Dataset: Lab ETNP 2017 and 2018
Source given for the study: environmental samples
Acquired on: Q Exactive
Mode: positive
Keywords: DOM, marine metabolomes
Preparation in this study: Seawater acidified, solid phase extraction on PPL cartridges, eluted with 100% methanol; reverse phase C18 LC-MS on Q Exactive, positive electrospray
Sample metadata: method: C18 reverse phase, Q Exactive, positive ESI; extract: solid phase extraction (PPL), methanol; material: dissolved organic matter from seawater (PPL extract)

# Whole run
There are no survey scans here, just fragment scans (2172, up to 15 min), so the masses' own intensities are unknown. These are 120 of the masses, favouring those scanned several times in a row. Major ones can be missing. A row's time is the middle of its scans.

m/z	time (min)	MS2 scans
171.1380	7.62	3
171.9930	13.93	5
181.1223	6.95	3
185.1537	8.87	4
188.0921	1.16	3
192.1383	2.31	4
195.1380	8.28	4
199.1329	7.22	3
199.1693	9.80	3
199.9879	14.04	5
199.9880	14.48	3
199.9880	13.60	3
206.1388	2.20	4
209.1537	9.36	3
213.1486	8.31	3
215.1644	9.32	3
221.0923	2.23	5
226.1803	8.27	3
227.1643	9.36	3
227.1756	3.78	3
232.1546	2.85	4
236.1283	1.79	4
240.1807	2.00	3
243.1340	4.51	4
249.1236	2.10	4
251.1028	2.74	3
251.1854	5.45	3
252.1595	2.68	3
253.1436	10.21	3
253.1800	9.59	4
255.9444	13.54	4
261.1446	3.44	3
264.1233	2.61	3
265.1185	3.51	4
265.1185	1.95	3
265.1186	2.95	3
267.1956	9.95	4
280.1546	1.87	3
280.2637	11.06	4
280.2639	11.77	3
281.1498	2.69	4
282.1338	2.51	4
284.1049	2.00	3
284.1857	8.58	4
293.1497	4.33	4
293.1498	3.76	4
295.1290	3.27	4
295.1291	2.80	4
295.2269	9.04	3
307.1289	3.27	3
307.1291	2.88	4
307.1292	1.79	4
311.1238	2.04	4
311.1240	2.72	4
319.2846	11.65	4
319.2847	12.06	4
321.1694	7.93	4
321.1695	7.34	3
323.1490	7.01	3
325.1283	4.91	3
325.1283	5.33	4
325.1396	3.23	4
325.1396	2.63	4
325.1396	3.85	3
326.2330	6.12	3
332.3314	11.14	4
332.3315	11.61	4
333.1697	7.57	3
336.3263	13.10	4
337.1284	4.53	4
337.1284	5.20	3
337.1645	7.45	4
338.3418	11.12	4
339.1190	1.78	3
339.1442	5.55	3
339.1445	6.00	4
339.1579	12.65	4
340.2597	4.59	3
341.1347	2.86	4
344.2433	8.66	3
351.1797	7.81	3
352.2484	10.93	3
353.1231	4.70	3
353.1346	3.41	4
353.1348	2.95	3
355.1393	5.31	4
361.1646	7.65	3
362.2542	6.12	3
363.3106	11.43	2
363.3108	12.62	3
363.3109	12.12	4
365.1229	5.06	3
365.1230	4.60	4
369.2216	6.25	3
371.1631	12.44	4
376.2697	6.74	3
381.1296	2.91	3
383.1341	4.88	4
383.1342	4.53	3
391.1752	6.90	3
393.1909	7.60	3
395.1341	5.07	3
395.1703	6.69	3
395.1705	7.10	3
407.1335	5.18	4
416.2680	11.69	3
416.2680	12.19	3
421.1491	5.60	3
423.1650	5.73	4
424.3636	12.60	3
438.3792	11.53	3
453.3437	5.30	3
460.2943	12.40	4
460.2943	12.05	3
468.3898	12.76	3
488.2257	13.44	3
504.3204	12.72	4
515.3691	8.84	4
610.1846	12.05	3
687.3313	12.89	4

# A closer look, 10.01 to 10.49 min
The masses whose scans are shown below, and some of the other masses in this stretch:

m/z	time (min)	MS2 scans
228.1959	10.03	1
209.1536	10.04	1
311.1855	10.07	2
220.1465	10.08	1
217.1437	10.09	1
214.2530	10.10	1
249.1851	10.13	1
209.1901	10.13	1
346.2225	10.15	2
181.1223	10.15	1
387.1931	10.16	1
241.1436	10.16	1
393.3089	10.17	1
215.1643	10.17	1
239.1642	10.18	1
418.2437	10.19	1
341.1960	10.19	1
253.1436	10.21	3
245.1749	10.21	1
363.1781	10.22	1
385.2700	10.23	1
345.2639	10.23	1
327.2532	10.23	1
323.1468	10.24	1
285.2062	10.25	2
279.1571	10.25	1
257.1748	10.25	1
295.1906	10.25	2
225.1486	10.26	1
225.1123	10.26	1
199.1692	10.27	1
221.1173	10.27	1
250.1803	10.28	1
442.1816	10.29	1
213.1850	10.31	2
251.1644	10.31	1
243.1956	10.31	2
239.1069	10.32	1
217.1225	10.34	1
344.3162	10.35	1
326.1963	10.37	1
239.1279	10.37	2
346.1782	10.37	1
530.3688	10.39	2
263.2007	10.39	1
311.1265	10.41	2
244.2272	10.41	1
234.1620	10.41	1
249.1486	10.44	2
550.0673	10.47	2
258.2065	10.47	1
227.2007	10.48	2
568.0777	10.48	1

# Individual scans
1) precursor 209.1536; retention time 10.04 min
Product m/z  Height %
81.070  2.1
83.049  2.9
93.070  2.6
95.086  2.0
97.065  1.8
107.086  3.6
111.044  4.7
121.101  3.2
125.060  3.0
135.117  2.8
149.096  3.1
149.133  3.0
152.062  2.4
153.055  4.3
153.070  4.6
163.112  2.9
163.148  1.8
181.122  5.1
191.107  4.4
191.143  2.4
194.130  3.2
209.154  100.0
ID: Ion C13H21O2+, likely [M+H]+ of C13H20O2; structure open.
Fragment ions: 81.070 C6H9+ (C7H12O2 lost); 83.049 C5H7O+ (C8H14O lost); 93.070 C7H9+ (C6H12O2 lost); 95.086 C7H11+ (C6H10O2 lost); 97.065 C6H9O+ (C7H12O lost); 107.086 C8H11+ (C5H10O2 lost); 111.044 C6H7O2+ (C7H14 lost); 121.101 C9H13+ (C4H8O2 lost); 125.060 C7H9O2+ (C6H12 lost); 135.117 C10H15+ (C3H6O2 lost); 149.096 C10H13O+ (C3H8O lost); 149.133 C11H17+ (C2H4O2 lost); 163.112 C11H15O+ (C2H6O lost); 163.148 C12H19+ (CH2O2 lost); 181.122 C11H17O2+ (C2H4 lost); 191.143 C13H19O+ (H2O lost); 194.130 C12H18O2+•; 209.154 C13H21O2+ precursor

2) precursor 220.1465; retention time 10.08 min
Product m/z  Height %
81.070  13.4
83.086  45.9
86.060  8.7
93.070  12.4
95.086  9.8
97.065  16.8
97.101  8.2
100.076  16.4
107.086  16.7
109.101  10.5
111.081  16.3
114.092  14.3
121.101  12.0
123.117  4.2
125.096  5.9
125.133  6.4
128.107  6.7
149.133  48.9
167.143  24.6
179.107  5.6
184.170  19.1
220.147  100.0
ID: Ion formula probably C11H23ClNO+.
Fragment ions: 81.070 C6H9+; 83.086 C6H11+ (C5H12ClNO lost); 86.060 C4H8NO+ (C7H15Cl lost); 93.070 C7H9+; 95.086 C7H11+; 97.065 C6H9O+; 97.101 C7H13+ (C4H10ClNO lost); 100.076 C5H10NO+ (C6H13Cl lost); 107.086 C8H11+; 109.101 C8H13+; 111.081 C7H11O+; 114.092 C6H12NO+ (C5H11Cl lost); 123.117 C9H15+; 125.133 C9H17+ (C2H6ClNO lost); 128.107 C7H14NO+ (C4H9Cl lost); 184.170 C11H22NO+ (HCl lost); 220.147 C11H23ClNO+ precursor

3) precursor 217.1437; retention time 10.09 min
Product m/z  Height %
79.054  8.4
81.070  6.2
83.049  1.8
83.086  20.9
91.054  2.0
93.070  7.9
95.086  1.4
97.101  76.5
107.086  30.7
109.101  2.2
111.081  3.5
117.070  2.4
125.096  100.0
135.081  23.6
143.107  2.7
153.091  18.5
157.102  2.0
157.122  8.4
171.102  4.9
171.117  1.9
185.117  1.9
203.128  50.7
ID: [M+H]+ of C11H20O4, probably Dimethyl azelate, COC(=O)CCCCCCCC(=O)OC. Class: Fatty Acyls.
Candidates for C11H20O4 [M+H]+, with the chance of each: Dimethyl azelate, COC(=O)CCCCCCCC(=O)OC, p=0.71; 10-Methoxy-10-oxodecanoic acid, COC(=O)CCCCCCCCC(=O)O, p=0.04; other, p=0.25
Fragment ions: 79.054 C6H7+; 81.070 C6H9+ (C5H12O4 lost); 83.086 C6H11+ (C5H10O4 lost); 93.070 C7H9+; 97.101 C7H13+ (C4H8O4 lost); 107.086 C8H11+; 125.096 C8H13O+ (C3H8O3 lost); 135.081 C9H11O+; 153.091 C9H13O2+; 157.122 C9H17O2+ (C2H4O2 lost); 171.102 C9H15O3+ (C2H6O lost); 203.128 C10H19O4+ (CH2 lost)

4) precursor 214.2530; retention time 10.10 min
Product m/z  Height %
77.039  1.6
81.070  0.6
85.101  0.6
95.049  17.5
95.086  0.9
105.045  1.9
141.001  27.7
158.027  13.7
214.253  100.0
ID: Ion formula probably C14H32N+.

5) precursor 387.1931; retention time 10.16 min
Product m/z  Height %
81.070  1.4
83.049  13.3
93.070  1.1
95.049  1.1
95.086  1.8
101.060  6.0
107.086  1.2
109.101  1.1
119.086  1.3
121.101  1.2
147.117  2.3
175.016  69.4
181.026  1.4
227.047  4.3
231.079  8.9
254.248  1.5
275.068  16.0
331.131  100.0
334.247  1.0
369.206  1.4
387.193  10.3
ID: Ion C21H27N2O5+, likely [M+H]+ of C21H26N2O5; structure open.

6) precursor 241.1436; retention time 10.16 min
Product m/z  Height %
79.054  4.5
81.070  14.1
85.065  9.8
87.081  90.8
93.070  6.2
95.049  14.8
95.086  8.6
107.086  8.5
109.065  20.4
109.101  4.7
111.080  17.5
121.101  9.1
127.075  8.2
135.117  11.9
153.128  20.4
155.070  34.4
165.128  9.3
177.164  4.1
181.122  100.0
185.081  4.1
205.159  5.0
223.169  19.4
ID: Ion formula probably C13H21O4+.
Candidates for C13H20O4 [M+H]+, with the chance of each: 3,3-dimethyl-1,5-dioxacyclotridec-9-ene-6,13-dione, CC1(C)COC(=O)CCC=CCCC(=O)OC1, p=0.10; 5,5-dimethyl-3,7-dioxabicyclo[7.2.2]tridecane-2,8-dione, CC1(C)COC(=O)C2CCC(CC2)C(=O)OC1, p=0.04; other, p=0.86
Fragment ions: 79.054 C6H7+ (C7H14O4 lost); 81.070 C6H9+ (C7H12O4 lost); 85.065 C5H9O+ (C8H12O3 lost); 87.081 C5H11O+ (C8H10O3 lost); 93.070 C7H9+ (C6H12O4 lost); 95.049 C6H7O+ (C7H14O3 lost); 95.086 C7H11+ (C6H10O4 lost); 107.086 C8H11+ (C5H10O4 lost); 109.065 C7H9O+ (C6H12O3 lost); 109.101 C8H13+ (C5H8O4 lost); 111.080 C7H11O+ (C6H10O3 lost); 121.101 C9H13+ (C4H8O4 lost); 127.075 C7H11O2+ (C6H10O2 lost); 135.117 C10H15+ (C3H6O4 lost); 153.128 C10H17O+ (C3H4O3 lost); 155.070 C8H11O3+ (C5H10O lost); 165.128 C11H17O+ (C2H4O3 lost); 181.122 C11H17O2+ (C2H4O2 lost); 185.081 C9H13O4+ (C4H8 lost)

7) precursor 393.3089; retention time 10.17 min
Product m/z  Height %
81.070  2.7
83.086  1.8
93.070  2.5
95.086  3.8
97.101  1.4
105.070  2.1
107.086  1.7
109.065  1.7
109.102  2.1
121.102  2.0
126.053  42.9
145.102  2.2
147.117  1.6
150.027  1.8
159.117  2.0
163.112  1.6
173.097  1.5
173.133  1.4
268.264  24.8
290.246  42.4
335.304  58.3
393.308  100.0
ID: [M+Na]+ of C21H42N2O3; probably Myristamidopropyl betaine, CCCCCCCCCCCCCC(=O)NCCC[N+](C)(C)CC(=O)[O-] or a near isomer.
Fragment ions: 81.070 C6H9+; 93.070 C7H9+; 95.086 C7H11+; 126.053 C4H9NNaO2+; 268.264 C17H34NO+ (C4H8NNaO2 lost); 290.246 C17H33NNaO+ (C4H9NO2 lost); 335.304 C19H40N2NaO+ (C2H2O2 lost); 393.308 C21H42N2NaO3+ precursor

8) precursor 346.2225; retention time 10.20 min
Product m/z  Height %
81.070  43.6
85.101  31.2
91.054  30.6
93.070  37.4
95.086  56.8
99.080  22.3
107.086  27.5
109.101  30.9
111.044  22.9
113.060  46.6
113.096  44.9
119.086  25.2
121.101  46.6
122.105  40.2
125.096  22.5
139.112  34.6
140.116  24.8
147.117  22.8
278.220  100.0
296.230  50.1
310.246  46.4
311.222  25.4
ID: Ion C17H32NO6+, likely [M+NH4]+ of C17H28O6; structure open. A better scan would help confirm this.
Fragment ions: 81.070 C6H9+; 85.101 C6H13+; 91.054 C7H7+; 93.070 C7H9+; 95.086 C7H11+; 99.080 C6H11O+; 107.086 C8H11+; 109.101 C8H13+; 111.044 C6H7O2+; 113.060 C6H9O2+; 113.096 C7H13O+; 119.086 C9H11+; 121.101 C9H13+; 125.096 C8H13O+; 139.112 C9H15O+; 147.117 C11H15+

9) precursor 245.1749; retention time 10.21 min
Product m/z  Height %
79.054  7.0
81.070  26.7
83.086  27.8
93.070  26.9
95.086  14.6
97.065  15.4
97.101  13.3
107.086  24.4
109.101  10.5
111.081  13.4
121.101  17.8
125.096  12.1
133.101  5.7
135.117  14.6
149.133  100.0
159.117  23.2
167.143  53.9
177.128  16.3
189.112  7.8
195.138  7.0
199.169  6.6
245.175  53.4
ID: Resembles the [M+H]+ spectrum of Dodecanedioic acid (O=C(O)CCCCCCCCCCC(=O)O, m/z 231.1591); the precursor differs by +CH2. (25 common, 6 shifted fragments) Formula C13H24O4, [M+H]+. Likely change: one more CH2 (methylated form or homolog). Treat the relationship as a lead only.
Fragment ions: 79.054 C6H7+; 81.070 C6H9+ (C7H16O4 lost); 83.086 C6H11+ (C7H14O4 lost); 93.070 C7H9+; 95.086 C7H11+ (C6H14O4 lost); 97.065 C6H9O+ (C7H16O3 lost); 97.101 C7H13+ (C6H12O4 lost); 107.086 C8H11+; 109.101 C8H13+ (C5H12O4 lost); 111.081 C7H11O+ (C6H14O3 lost); 121.101 C9H13+; 125.096 C8H13O+ (C5H12O3 lost); 133.101 C10H13+; 135.117 C10H15+; 149.133 C11H17+; 159.117 C12H15+; 167.143 C11H19O+ (C2H6O3 lost); 177.128 C12H17O+; 195.138 C12H19O2+; 199.169 C12H23O2+ (CH2O2 lost); 245.175 C13H25O4+ precursor

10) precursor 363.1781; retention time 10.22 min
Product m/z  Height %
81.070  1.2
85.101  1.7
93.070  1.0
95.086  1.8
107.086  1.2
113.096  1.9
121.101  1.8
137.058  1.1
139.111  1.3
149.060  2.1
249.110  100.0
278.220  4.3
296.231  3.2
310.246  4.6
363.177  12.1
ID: Ion C18H28NaO6+, likely [M+Na]+ of C18H28O6; structure open.
Fragment ions: 249.110 C12H18NaO4+ (C6H10O2 lost); 363.177 C18H28NaO6+ precursor

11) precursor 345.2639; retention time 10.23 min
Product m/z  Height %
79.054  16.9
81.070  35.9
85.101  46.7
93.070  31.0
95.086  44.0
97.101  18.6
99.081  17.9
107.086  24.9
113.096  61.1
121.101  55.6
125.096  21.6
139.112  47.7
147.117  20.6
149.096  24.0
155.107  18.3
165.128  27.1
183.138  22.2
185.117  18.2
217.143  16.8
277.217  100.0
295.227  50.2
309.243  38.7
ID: Tentatively the lipid FA 18:1;O3 methyl ester (C19H36O5, [M+H]+).
Fragment ions: 79.054 C6H7+; 81.070 C6H9+; 85.101 C6H13+; 93.070 C7H9+; 95.086 C7H11+; 97.101 C7H13+; 99.081 C6H11O+; 107.086 C8H11+; 113.096 C7H13O+; 121.101 C9H13+; 125.096 C8H13O+; 139.112 C9H15O+; 147.117 C11H15+; 149.096 C10H13O+; 155.107 C9H15O2+ (C10H22O3 lost); 165.128 C11H17O+; 183.138 C11H19O2+ (C8H18O3 lost); 185.117 C10H17O3+ (C9H20O2 lost); 217.143 C11H21O4+ (C8H16O lost); 277.217 C18H29O2+; 295.227 C18H31O3+; 309.243 C19H33O3+ (2 H2O lost)

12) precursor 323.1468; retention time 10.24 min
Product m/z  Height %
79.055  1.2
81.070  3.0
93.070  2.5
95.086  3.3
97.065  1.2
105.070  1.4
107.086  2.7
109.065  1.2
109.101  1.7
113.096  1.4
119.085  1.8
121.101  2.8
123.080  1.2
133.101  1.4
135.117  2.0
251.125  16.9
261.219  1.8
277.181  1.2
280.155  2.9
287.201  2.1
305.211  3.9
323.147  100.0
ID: Ion C15H24NaO6+, likely [M+Na]+ of C15H24O6; structure open.
Fragment ions: 79.055 C6H7+; 81.070 C6H9+; 93.070 C7H9+; 95.086 C7H11+; 97.065 C6H9O+; 105.070 C8H9+; 107.086 C8H11+; 109.065 C7H9O+; 109.101 C8H13+; 113.096 C7H13O+; 119.085 C9H11+; 121.101 C9H13+; 123.080 C8H11O+; 133.101 C10H13+ (C5H11NaO6 lost); 135.117 C10H15+ (C5H9NaO6 lost); 251.125 C12H20NaO4+ (C3H4O2 lost); 323.147 C15H24NaO6+ precursor

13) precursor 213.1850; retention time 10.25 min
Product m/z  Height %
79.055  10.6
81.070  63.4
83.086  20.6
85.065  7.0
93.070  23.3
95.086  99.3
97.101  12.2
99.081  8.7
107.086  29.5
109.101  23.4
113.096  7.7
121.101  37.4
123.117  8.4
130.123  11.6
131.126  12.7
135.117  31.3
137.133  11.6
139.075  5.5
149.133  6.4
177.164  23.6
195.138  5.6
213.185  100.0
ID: Ion C13H25O2+, likely [M+H]+ of C13H24O2; structure open.
Fragment ions: 79.055 C6H7+; 81.070 C6H9+ (C7H16O2 lost); 83.086 C6H11+ (C7H14O2 lost); 85.065 C5H9O+ (C8H16O lost); 93.070 C7H9+; 95.086 C7H11+ (C6H14O2 lost); 97.101 C7H13+ (C6H12O2 lost); 99.081 C6H11O+ (C7H14O lost); 107.086 C8H11+; 109.101 C8H13+ (C5H12O2 lost); 113.096 C7H13O+ (C6H12O lost); 123.117 C9H15+ (C4H10O2 lost); 135.117 C10H15+; 137.133 C10H17+ (C3H8O2 lost); 149.133 C11H17+; 177.164 C13H21+ (2 H2O lost); 213.185 C13H25O2+ precursor

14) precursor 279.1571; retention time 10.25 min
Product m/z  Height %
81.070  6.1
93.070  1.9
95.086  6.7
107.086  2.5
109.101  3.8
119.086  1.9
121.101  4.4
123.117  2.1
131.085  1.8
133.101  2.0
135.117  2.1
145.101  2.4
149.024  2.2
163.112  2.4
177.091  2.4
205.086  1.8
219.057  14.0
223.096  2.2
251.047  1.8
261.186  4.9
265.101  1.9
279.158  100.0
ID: Ion formula probably C14H24NaO4+.
Fragment ions: 81.070 C6H9+ (C8H15NaO4 lost); 93.070 C7H9+ (C7H15NaO4 lost); 95.086 C7H11+ (C7H13NaO4 lost); 107.086 C8H11+ (C6H13NaO4 lost); 109.101 C8H13+ (C6H11NaO4 lost); 119.086 C9H11+; 121.101 C9H13+ (C5H11NaO4 lost); 123.117 C9H15+ (C5H9NaO4 lost); 131.085 C10H11+; 133.101 C10H13+; 135.117 C10H15+ (C4H9NaO4 lost); 145.101 C11H13+; 163.112 C11H15O+; 177.091 C11H13O2+; 279.158 C14H24NaO4+ precursor

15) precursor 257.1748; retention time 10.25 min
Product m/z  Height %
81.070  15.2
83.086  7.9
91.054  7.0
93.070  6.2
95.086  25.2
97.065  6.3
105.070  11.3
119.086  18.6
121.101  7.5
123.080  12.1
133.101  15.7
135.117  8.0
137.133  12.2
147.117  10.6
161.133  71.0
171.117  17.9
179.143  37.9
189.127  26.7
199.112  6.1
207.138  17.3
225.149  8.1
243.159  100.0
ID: Tentatively the lipid FA 13:2;O2 methyl ester (C14H24O4, [M+H]+).
Fragment ions: 81.070 C6H9+ (C8H16O4 lost); 83.086 C6H11+ (C8H14O4 lost); 91.054 C7H7+; 93.070 C7H9+ (C7H16O4 lost); 95.086 C7H11+ (C7H14O4 lost); 97.065 C6H9O+ (C8H16O3 lost); 105.070 C8H9+; 119.086 C9H11+; 121.101 C9H13+ (C5H12O4 lost); 123.080 C8H11O+ (C6H14O3 lost); 133.101 C10H13+; 135.117 C10H15+ (C4H10O4 lost); 137.133 C10H17+ (C4H8O4 lost); 147.117 C11H15+; 161.133 C12H17+; 171.117 C13H15+; 179.143 C12H19O+ (C2H6O3 lost); 189.127 C13H17O+; 207.138 C13H19O2+; 225.149 C13H21O3+ (CH4O lost); 243.159 C13H23O4+ (CH2 lost)

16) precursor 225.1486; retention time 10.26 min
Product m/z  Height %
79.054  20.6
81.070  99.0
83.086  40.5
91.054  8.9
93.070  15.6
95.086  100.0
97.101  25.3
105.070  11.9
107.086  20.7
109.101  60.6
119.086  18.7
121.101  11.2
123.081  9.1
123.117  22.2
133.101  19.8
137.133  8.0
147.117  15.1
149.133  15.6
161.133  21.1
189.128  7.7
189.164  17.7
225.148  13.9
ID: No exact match. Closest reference: Brassylic acid, O=C(O)CCCCCCCCCCCC(=O)O ([M+H-H2O]+ 227.1642), shifted by -2.0157 (-H2). 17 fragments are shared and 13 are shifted. Ion formula C13H21O3+. The link is tentative.
Fragment ions: 79.054 C6H7+ (C7H14O3 lost); 81.070 C6H9+ (C7H12O3 lost); 83.086 C6H11+ (C7H10O3 lost); 91.054 C7H7+ (C6H14O3 lost); 93.070 C7H9+ (C6H12O3 lost); 95.086 C7H11+ (C6H10O3 lost); 97.101 C7H13+ (C6H8O3 lost); 105.070 C8H9+ (C5H12O3 lost); 107.086 C8H11+ (C5H10O3 lost); 109.101 C8H13+ (C5H8O3 lost); 119.086 C9H11+ (C4H10O3 lost); 121.101 C9H13+ (C4H8O3 lost); 123.081 C8H11O+ (C5H10O2 lost); 123.117 C9H15+ (C4H6O3 lost); 133.101 C10H13+ (C3H8O3 lost); 137.133 C10H17+ (C3H4O3 lost); 147.117 C11H15+ (C2H6O3 lost); 149.133 C11H17+ (C2H4O3 lost); 161.133 C12H17+ (CH2O2 + H2O lost); 189.128 C13H17O+ (2 H2O lost); 225.148 C13H21O3+ precursor

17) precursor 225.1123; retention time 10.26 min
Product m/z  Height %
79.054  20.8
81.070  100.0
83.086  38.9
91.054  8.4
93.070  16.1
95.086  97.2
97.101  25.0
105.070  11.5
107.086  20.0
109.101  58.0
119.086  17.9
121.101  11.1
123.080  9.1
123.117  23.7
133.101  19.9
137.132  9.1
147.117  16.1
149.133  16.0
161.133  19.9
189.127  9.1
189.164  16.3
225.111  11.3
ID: Ion C12H17O4+, likely [M+H]+ of C12H16O4; structure open.
Fragment ions: 79.054 C6H7+ (C6H10O4 lost); 81.070 C6H9+ (C6H8O4 lost); 83.086 C6H11+ (C6H6O4 lost); 91.054 C7H7+ (C5H10O4 lost); 93.070 C7H9+ (C5H8O4 lost); 95.086 C7H11+ (C5H6O4 lost); 97.101 C7H13+ (C5H4O4 lost); 105.070 C8H9+ (C4H8O4 lost); 107.086 C8H11+ (C4H6O4 lost); 109.101 C8H13+ (C4H4O4 lost); 119.086 C9H11+ (C3H6O4 lost); 121.101 C9H13+ (C3H4O4 lost); 123.080 C8H11O+ (C4H6O3 lost); 123.117 C9H15+ (C3H2O4 lost); 133.101 C10H13+ (C2H4O4 lost); 137.132 C10H17+ (C2O4 lost); 147.117 C11H15+ (CH2O4 lost); 225.111 C12H17O4+ precursor

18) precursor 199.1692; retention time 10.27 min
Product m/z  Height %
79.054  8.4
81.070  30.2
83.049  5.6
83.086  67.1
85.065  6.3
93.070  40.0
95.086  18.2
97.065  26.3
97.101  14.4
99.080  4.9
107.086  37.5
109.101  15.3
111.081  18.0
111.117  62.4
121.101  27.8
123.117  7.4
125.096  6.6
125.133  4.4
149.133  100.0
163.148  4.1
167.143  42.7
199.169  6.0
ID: Level 3: related to FA 14:1 methyl ester, with -C3H6 (-42.0470 Da). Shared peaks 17, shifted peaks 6. Ion C12H23O2+, neutral C12H22O2. Suggests C3H6 fewer (shorter chain). The scaffold is a hypothesis.
Fragment ions: 79.054 C6H7+; 81.070 C6H9+ (C6H14O2 lost); 83.049 C5H7O+ (C7H16O lost); 83.086 C6H11+ (C6H12O2 lost); 93.070 C7H9+; 95.086 C7H11+ (C5H12O2 lost); 97.065 C6H9O+ (C6H14O lost); 97.101 C7H13+ (C5H10O2 lost); 99.080 C6H11O+ (C6H12O lost); 107.086 C8H11+; 109.101 C8H13+ (C4H10O2 lost); 111.081 C7H11O+ (C5H12O lost); 111.117 C8H15+ (C4H8O2 lost); 121.101 C9H13+; 123.117 C9H15+ (C3H8O2 lost); 125.096 C8H13O+ (C4H10O lost); 125.133 C9H17+ (C3H6O2 lost); 149.133 C11H17+; 163.148 C12H19+ (2 H2O lost); 167.143 C11H19O+ (CH4O lost); 199.169 C12H23O2+ precursor

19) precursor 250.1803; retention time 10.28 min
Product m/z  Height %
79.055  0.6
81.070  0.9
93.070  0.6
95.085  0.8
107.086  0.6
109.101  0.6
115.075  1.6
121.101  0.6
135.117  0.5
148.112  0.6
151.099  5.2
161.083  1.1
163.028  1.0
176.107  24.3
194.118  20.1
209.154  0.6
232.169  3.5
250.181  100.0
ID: Ion C15H24NO2+, likely [M+H]+ of C15H23NO2; structure open.
Fragment ions: 115.075 C6H11O2+ (C9H13N lost); 151.099 C9H13NO+•; 176.107 C11H14NO+ (C4H10O lost); 194.118 C11H16NO2+ (C4H8 lost); 232.169 C15H22NO+ (H2O lost); 250.181 C15H24NO2+ precursor

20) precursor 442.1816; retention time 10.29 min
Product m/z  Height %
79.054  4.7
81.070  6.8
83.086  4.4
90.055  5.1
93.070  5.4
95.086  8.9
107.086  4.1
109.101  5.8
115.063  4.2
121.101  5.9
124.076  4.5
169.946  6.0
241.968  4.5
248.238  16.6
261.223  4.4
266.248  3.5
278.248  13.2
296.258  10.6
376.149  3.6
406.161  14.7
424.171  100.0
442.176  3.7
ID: Losses from the precursor: H2O to 424.171, 2 H2O to 406.161. Low-mass fragments fit 121.101 C9H13+, 109.101 C8H13+, 95.086 C7H11+, 93.070 C7H9+, 90.055 C3H8NO2+, 81.070 C6H9+. Candidate ion formulas, none certain: C21H33NO5PS+ 0.12.

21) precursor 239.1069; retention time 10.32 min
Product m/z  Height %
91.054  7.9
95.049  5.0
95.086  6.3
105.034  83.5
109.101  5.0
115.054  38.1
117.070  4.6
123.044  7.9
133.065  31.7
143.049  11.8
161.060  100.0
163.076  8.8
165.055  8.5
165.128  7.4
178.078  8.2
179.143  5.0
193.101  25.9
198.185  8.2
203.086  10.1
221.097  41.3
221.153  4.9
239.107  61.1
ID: Ion C16H15O2+, likely [M+H]+ of C16H14O2; structure open.
Candidates for C16H14O2 [M+H]+, with the chance of each: 1,2-Dibenzoylethane, O=C(CCC(=O)c1ccccc1)c1ccccc1, p=0.06; Cicloprofen, CC(C(=O)O)c1ccc2c(c1)Cc1ccccc1-2, p=0.04; other, p=0.90
Fragment ions: 91.054 C7H7+ (C9H8O2 lost); 95.049 C6H7O+ (C10H8O lost); 105.034 C7H5O+ (C9H10O lost); 115.054 C9H7+ (C7H8O2 lost); 117.070 C9H9+ (C7H6O2 lost); 123.044 C7H7O2+ (C9H8 lost); 133.065 C9H9O+ (C7H6O lost); 143.049 C10H7O+ (C6H8O lost); 161.060 C10H9O2+ (C6H6 lost); 163.076 C10H11O2+ (C6H4 lost); 193.101 C15H13+ (CH2O2 lost); 203.086 C16H11+ (2 H2O lost); 221.097 C16H13O+ (H2O lost); 239.107 C16H15O2+ precursor

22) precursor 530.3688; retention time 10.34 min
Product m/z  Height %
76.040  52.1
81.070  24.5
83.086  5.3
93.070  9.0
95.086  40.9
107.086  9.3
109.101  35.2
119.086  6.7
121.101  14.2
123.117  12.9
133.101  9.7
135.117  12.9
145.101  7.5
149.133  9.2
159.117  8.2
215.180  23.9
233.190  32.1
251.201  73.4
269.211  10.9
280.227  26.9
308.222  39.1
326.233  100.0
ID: Ion C28H52NO8+, likely [M+H]+ of C28H51NO8; structure open.
Fragment ions: 76.040 C2H6NO2+; 81.070 C6H9+; 83.086 C6H11+; 93.070 C7H9+; 95.086 C7H11+; 107.086 C8H11+; 109.101 C8H13+; 119.086 C9H11+; 121.101 C9H13+; 123.117 C9H15+; 133.101 C10H13+; 135.117 C10H15+; 145.101 C11H13+; 149.133 C11H17+; 159.117 C12H15+; 215.180 C16H23+; 233.190 C16H25O+; 251.201 C16H27O2+; 269.211 C16H29O3+; 280.227 C17H30NO2+; 308.222 C18H30NO3+; 326.233 C18H32NO4+

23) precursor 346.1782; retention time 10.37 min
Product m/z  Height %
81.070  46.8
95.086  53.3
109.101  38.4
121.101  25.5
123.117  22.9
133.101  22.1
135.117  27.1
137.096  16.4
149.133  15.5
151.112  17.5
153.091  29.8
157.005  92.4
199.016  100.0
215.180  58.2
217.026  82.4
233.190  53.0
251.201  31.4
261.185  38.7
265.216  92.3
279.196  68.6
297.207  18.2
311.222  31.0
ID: Low-mass fragments fit 153.091 C9H13O2+, 151.112 C10H15O+, 149.133 C11H17+, 137.096 C9H13O+, 135.117 C10H15+, 133.101 C10H13+, 123.117 C9H15+, 121.101 C9H13+, 109.101 C8H13+, 95.086 C7H11+, 81.070 C6H9+.

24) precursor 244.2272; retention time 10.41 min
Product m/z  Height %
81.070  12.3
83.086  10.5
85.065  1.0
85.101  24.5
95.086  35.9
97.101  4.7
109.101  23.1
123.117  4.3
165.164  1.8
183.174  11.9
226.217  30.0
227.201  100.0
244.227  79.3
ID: [M+H]+ of C14H29NO2; a weak lead is N-lauroylethanolamine, CCCCCCCCCCCC(=O)NCCO or something close to it.
Fragment ions: 81.070 C6H9+; 83.086 C6H11+ (C8H19NO2 lost); 85.101 C6H13+ (C8H17NO2 lost); 95.086 C7H11+; 97.101 C7H13+ (C7H17NO2 lost); 109.101 C8H13+; 123.117 C9H15+; 183.174 C12H23O+ (C2H7NO lost); 226.217 C14H28NO+ (H2O lost); 227.201 C14H27O2+ (NH3 lost); 244.227 C14H30NO2+ precursor

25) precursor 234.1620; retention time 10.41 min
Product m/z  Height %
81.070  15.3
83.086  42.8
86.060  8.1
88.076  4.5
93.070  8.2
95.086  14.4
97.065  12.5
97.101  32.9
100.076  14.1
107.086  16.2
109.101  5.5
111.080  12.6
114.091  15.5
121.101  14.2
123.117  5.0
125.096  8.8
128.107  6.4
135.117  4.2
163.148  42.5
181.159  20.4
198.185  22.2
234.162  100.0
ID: [M+H]+ of C12H24ClNO; a weak lead is 12-chlorododecanamide, NC(=O)CCCCCCCCCCCCl or something close to it.
Fragment ions: 81.070 C6H9+; 83.086 C6H11+ (C6H14ClNO lost); 86.060 C4H8NO+ (C8H17Cl lost); 88.076 C4H10NO+ (C8H15Cl lost); 93.070 C7H9+; 95.086 C7H11+; 97.065 C6H9O+; 97.101 C7H13+ (C5H12ClNO lost); 100.076 C5H10NO+ (C7H15Cl lost); 107.086 C8H11+; 109.101 C8H13+; 111.080 C7H11O+; 114.091 C6H12NO+ (C6H13Cl lost); 121.101 C9H13+; 123.117 C9H15+; 125.096 C8H13O+; 128.107 C7H14NO+ (C5H11Cl lost); 198.185 C12H24NO+ (HCl lost); 234.162 C12H25ClNO+ precursor

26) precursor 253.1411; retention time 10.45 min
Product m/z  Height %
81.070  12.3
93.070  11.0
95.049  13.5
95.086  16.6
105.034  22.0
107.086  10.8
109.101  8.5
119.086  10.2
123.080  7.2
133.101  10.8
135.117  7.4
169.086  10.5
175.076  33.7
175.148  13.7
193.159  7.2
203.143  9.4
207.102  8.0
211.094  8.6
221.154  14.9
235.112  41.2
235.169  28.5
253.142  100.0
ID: Ion C12H22NaO4+, likely [M+Na]+ of C12H22O4; structure open. A better scan would help confirm this.
Fragment ions: 81.070 C6H9+ (C6H13NaO4 lost); 93.070 C7H9+; 95.049 C6H7O+; 95.086 C7H11+ (C5H11NaO4 lost); 105.034 C7H5O+; 107.086 C8H11+; 109.101 C8H13+ (C4H9NaO4 lost); 119.086 C9H11+; 123.080 C8H11O+; 133.101 C10H13+; 135.117 C10H15+; 169.086 C9H13O3+; 211.094 C9H16NaO4+ (C3H6 lost); 253.142 C12H22NaO4+ precursor

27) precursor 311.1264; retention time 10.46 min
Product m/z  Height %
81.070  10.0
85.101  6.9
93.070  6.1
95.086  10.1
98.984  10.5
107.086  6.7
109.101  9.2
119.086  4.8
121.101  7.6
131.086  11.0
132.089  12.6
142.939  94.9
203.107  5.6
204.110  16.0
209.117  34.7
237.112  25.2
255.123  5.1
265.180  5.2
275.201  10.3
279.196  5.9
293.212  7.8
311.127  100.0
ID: Low-mass fragments fit 131.086 C10H11+, 121.101 C9H13+, 119.086 C9H11+, 109.101 C8H13+, 107.086 C8H11+, 95.086 C7H11+, 93.070 C7H9+, 85.101 C6H13+, 81.070 C6H9+.

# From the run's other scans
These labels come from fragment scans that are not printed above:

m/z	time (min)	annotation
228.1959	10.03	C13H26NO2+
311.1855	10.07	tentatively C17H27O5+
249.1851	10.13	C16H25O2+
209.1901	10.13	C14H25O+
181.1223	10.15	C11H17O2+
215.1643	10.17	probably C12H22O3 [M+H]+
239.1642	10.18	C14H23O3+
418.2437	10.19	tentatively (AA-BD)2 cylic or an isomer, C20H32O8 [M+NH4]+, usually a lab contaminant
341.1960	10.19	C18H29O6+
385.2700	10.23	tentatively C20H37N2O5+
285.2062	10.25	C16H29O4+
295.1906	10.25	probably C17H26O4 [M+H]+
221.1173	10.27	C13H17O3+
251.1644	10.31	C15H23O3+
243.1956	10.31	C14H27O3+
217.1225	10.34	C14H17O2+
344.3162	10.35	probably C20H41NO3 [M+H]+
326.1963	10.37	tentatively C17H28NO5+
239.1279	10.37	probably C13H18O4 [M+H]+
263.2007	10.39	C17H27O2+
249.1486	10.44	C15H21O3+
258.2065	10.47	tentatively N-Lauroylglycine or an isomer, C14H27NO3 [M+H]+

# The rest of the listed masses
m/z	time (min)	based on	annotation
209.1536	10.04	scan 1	probably C13H20O2 [M+H]+
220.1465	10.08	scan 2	tentatively C11H23ClNO+
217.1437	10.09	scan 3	likely Dimethyl azelate, C11H20O4 [M+H]+
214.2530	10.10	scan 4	tentatively C14H32N+
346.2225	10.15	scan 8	probably C17H28O6 [M+NH4]+
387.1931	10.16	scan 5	probably C21H26N2O5 [M+H]+
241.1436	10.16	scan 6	tentatively C13H21O4+
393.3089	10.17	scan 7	likely Myristamidopropyl betaine or an isomer, C21H42N2O3 [M+Na]+, usually a lab contaminant
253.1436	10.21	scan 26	probably C12H22O4 [M+Na]+
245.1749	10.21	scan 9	probably C13H24O4 [M+H]+
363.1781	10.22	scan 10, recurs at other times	probably C18H28O6 [M+Na]+ (perhaps background, or a peak's tail)
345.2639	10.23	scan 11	tentatively FA 18:1;O3 methyl ester, C19H36O5 [M+H]+
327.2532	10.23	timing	probably [M+H-H2O]+ of the molecule that gives 345.2639 (tentatively FA 18:1;O3 methyl ester)
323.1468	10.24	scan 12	probably C15H24O6 [M+Na]+
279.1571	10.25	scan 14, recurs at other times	tentatively C14H24NaO4+ (perhaps background, or a peak's tail)
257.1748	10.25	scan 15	tentatively FA 13:2;O2 methyl ester, C14H24O4 [M+H]+
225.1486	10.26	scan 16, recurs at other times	C13H21O3+ (perhaps background, or a peak's tail)
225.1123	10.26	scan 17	probably C12H16O4 [M+H]+
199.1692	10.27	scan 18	C12H23O2+
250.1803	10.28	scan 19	probably C15H23NO2 [M+H]+
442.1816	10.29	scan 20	unknown
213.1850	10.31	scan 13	probably C13H24O2 [M+H]+
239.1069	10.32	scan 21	probably C16H14O2 [M+H]+
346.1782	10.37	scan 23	unknown
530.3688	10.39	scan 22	probably C28H51NO8 [M+H]+
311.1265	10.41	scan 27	unknown
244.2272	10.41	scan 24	tentatively N-lauroylethanolamine or an isomer, C14H29NO2 [M+H]+
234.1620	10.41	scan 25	tentatively 12-chlorododecanamide or an isomer, C12H24ClNO [M+H]+
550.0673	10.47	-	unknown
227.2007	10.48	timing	probably [M+H-NH3]+ of the molecule that gives 244.2272 (tentatively N-lauroylethanolamine or an isomer)
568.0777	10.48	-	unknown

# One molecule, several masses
- At 10.23 min, 2 masses probably come from one molecule, tentatively FA 18:1;O3 methyl ester (C19H36O5): 345.2639 [M+H]+ and 327.2532 [M+H-H2O]+.
- At 10.41 min, 2 masses probably come from one molecule, tentatively N-lauroylethanolamine or an isomer (C14H29NO2): 244.2272 [M+H]+ and 227.2007 [M+H-NH3]+.